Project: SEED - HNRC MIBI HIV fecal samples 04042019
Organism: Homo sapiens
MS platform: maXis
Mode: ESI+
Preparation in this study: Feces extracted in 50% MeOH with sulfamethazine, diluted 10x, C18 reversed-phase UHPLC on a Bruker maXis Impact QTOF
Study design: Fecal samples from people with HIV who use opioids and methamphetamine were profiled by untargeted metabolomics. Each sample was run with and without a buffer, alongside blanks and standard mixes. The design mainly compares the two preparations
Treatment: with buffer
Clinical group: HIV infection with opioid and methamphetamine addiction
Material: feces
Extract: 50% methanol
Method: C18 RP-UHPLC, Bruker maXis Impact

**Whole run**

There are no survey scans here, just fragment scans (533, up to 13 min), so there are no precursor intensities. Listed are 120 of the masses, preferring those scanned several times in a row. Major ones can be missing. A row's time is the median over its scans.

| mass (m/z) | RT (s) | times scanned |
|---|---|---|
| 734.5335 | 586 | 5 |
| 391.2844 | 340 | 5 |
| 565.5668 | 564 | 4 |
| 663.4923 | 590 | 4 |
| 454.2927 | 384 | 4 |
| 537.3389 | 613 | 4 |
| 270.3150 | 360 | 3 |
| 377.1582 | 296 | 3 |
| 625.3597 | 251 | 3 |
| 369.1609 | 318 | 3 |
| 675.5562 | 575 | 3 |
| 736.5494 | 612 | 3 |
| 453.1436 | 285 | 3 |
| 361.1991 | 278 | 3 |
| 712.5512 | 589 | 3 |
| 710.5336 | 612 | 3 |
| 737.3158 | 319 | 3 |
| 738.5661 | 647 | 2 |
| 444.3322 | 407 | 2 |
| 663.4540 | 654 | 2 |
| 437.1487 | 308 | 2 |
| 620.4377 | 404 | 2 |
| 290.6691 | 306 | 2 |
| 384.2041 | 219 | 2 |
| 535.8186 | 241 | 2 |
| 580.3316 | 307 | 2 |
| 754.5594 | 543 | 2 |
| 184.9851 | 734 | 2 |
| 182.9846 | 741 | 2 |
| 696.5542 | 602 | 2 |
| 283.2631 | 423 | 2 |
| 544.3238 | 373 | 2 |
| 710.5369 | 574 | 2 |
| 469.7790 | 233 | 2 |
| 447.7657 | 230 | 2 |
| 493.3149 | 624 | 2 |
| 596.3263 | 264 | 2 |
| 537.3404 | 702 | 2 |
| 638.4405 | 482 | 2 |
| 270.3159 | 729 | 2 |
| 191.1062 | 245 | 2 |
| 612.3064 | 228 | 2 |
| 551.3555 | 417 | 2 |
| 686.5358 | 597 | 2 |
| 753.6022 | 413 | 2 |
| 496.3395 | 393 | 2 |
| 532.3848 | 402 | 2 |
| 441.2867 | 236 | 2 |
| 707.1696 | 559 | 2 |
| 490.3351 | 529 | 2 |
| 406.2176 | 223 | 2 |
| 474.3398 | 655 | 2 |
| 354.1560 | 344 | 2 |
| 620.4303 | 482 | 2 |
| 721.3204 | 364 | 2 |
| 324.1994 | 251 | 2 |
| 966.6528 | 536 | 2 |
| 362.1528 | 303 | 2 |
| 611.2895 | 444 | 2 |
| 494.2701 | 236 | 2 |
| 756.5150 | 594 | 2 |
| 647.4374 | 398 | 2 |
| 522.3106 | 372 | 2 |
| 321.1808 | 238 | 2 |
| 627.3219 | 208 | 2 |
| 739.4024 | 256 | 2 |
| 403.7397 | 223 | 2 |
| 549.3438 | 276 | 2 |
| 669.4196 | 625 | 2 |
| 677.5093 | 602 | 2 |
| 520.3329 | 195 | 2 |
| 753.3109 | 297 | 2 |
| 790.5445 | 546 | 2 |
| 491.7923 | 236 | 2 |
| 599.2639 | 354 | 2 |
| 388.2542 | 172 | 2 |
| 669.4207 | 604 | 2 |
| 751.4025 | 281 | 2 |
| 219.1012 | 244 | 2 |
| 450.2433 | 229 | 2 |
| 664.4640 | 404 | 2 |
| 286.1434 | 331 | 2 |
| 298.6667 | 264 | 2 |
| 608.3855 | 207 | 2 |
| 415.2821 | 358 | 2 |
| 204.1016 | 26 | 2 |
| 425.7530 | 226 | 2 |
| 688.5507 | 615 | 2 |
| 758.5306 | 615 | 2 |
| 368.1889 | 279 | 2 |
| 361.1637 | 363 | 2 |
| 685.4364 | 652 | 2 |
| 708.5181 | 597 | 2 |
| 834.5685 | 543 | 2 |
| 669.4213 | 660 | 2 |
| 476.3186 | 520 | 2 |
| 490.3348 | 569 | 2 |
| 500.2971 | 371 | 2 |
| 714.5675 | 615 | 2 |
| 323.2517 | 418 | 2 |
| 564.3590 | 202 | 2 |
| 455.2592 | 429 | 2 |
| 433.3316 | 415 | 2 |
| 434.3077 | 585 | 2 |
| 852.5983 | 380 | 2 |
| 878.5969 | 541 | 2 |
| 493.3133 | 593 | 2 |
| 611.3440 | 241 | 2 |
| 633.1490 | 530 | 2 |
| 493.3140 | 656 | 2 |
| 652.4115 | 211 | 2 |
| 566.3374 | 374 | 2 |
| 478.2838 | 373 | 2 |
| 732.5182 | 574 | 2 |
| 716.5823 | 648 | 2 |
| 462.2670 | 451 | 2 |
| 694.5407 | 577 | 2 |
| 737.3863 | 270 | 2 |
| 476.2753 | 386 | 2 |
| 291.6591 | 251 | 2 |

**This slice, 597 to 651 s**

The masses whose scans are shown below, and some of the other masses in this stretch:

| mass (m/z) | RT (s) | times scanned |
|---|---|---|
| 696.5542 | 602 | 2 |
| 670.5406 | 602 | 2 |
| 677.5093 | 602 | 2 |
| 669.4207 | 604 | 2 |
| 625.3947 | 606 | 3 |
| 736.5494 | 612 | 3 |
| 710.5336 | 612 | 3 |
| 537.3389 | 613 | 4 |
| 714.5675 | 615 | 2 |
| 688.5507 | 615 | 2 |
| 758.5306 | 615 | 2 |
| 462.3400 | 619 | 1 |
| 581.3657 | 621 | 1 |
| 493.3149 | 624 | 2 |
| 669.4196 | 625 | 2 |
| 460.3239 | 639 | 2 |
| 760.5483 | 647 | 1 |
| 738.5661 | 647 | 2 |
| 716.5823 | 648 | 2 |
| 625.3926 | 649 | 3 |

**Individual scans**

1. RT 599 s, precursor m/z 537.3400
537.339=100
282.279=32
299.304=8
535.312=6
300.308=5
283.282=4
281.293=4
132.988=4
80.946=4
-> Composition C28H50NaO8+; not identified further. Another ion of the same compound would help confirm this.

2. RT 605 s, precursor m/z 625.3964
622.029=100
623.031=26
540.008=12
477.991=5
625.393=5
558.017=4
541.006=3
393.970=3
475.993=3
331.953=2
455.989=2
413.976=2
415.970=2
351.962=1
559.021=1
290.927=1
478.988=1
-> Best ion formula, uncertain: C34H57O10+. This spectrum alone may not be enough to confirm it. Much of the strong signal is not assigned to this ion.

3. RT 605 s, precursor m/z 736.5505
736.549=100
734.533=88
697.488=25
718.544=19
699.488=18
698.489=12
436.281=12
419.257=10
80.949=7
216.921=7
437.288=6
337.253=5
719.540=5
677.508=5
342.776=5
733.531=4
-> Best ion formula, uncertain: C44H75NNaO6+. A better scan would help confirm this.

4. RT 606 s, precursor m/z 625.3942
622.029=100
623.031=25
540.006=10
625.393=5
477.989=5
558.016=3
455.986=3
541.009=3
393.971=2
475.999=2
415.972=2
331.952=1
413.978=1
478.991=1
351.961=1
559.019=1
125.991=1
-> Best ion formula, uncertain: C34H57O10+. This spectrum alone may not be enough to confirm it. Much of the strong signal is not assigned to this ion.

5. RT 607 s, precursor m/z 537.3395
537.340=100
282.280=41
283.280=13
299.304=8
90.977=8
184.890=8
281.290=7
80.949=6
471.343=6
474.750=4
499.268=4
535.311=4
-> Best ion formula, uncertain: C28H50NaO8+. Another ion of the same compound would help confirm this.

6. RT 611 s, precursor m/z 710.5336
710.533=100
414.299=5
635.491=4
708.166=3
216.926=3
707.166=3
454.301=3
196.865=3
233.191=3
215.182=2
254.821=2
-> Best ion formula, uncertain: C44H72NO6+. A better scan would help confirm this.

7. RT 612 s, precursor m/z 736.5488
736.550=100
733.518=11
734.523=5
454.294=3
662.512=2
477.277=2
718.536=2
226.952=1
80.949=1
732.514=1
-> Best ion formula, uncertain: C44H75NNaO6+. A better scan would help confirm this.

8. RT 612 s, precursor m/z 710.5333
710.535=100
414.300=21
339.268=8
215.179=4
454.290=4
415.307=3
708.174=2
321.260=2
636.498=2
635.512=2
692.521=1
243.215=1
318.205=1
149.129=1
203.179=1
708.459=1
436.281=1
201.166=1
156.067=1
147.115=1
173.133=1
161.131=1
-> Likely formula C42H73NO6 ([M+Na]+, ion C42H73NNaO6+). Class: Steroids and steroid derivatives. Another ion of the same compound would help confirm this.
Peak assignments:
- 173.133: C13H17+
- 203.179: C15H23+
- 215.179: C16H23+
- 339.268: C24H35O+
- 414.300: C26H40NO3+
- 415.307: C26H41NO3+•
- 436.281: C26H39NNaO3+
- 636.498: C41H66NO4+
- 692.521: C42H71NNaO5+
- 710.535: C42H73NNaO6+ precursor

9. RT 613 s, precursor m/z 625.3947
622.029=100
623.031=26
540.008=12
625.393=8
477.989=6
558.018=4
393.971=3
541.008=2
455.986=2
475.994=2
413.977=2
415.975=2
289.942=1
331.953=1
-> Best ion formula, uncertain: C34H57O10+. This spectrum alone may not be enough to confirm it. Much of the strong signal is not assigned to this ion.

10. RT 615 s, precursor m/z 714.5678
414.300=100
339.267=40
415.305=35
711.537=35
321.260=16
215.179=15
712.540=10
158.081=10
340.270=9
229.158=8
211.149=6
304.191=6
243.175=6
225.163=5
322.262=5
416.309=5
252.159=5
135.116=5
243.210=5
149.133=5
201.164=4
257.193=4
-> Likely formula C44H75NO6 ([M+H]+, ion C44H76NO6+). Class: Steroids and steroid derivatives.
Peak assignments:
- 135.116: C10H15+
- 149.133: C11H17+
- 158.081: C7H12NO3+
- 201.164: C15H21+
- 211.149: C16H19+
- 215.179: C16H23+
- 225.163: C17H21+
- 229.158: C16H21O+
- 243.175: C17H23O+
- 243.210: C18H27+
- 252.159: C14H22NO3+
- 304.191: C18H26NO3+
- 339.267: C24H35O+
- 414.300: C26H40NO3+
Ranked candidates for C44H75NO6 [M+H]+:
- CCCCCCCCC=CCCCCCCCC(=O)OC1CCC2(C)C(CCC3C2CC(O)C2(C)C(C(C)CCC(=O)NCC(=O)O)CCC32)C1 (in silico), p=14%
- not listed, p=86%

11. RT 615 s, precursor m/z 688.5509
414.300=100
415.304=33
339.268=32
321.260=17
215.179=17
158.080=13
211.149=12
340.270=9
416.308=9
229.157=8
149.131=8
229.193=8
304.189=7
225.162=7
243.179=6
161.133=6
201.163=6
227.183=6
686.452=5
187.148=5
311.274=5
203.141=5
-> Comes out with scan 8, and together they fit one molecule, C42H73NO6, as [M+Na]+ there and [M+H]+ here. Tentatively CCCCCCCCCCCCCCCC(=O)OC1CCC2(C)C(CCC3C2CC(O)C2(C)C(C(C)CCC(=O)NCC(=O)O)CCC32)C1 or a related isomer (C42H73NO6, [M+H]+). Class: Steroids and steroid derivatives. A better scan would help confirm this.
Peak assignments:
- 149.131: C11H17+
- 161.133: C12H17+
- 187.148: C14H19+
- 201.163: C15H21+
- 215.179: C16H23+
- 304.189: C18H26NO3+
- 339.268: C24H35O+
- 414.300: C26H40NO3+

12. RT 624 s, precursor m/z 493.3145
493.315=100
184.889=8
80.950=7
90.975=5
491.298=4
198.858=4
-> Best ion formula, uncertain: C26H46NaO7+. Another ion of the same compound would help confirm this.

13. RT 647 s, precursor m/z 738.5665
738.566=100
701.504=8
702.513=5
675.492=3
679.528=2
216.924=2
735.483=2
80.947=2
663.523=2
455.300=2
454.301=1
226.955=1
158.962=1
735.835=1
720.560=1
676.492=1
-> Best ion formula, uncertain: C44H77NNaO6+. Another ion of the same compound would help confirm this.

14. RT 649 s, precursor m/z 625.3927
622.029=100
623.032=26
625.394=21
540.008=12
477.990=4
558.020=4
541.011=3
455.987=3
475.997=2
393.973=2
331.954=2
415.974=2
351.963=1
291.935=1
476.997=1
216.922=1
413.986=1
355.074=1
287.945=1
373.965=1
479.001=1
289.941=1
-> Composition C32H58NaO10+; not identified further. Another ion of the same compound would help confirm this. Much of the strong signal is not assigned to this ion.

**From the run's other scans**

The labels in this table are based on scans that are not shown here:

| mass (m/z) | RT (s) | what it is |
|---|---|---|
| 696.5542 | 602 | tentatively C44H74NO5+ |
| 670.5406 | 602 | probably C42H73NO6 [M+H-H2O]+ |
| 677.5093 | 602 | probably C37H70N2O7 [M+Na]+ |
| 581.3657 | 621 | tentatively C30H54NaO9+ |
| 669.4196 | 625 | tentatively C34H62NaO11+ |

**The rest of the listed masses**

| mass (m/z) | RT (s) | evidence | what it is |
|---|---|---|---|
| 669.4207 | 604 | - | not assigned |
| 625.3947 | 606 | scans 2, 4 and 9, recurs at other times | tentatively C34H57O10+ (the spectrum may be mixed) (perhaps background, or a peak's tail) |
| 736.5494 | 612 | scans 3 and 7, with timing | probably [M+Na]+ of the molecule that gives 714.5675 (C44H75NO6) |
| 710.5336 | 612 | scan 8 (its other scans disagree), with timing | probably [M+Na]+ of the molecule that gives 688.5507 (C42H73NO6) |
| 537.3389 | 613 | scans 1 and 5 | probably C28H50NaO8+ |
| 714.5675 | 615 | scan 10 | probably C44H75NO6 [M+H]+ |
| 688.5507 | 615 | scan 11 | tentatively CCCCCCCCCCCCCCCC(=O)OC1CCC2(C)C(CCC3C2CC(O)C2(C)C(C(C)CCC(=O)NCC(=O)O)CCC32)C1 or an isomer, C42H73NO6 [M+H]+ |
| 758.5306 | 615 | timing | probably [M+2Na-H]+ of the molecule that gives 714.5675 (C44H75NO6) |
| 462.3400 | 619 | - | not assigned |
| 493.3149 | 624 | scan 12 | tentatively C26H46NaO7+ |
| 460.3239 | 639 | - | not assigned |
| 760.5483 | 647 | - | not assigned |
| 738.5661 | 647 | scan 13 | tentatively C44H77NNaO6+ |
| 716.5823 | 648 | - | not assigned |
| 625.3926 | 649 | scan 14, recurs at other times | probably C32H58NaO10+ (the spectrum may be mixed) (perhaps background, or a peak's tail) |

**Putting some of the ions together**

- At 615 s, 3 masses probably come from one molecule, C44H75NO6: 714.5675 [M+H]+, 736.5494 [M+Na]+ and 758.5306 [M+2Na-H]+.
- At 615 s, 2 masses probably come from one molecule, tentatively CCCCCCCCCCCCCCCC(=O)OC1CCC2(C)C(CCC3C2CC(O)C2(C)C(C(C)CCC(=O)NCC(=O)O)CCC32)C1 or an isomer (C42H73NO6): 688.5507 [M+H]+ and 710.5336 [M+Na]+.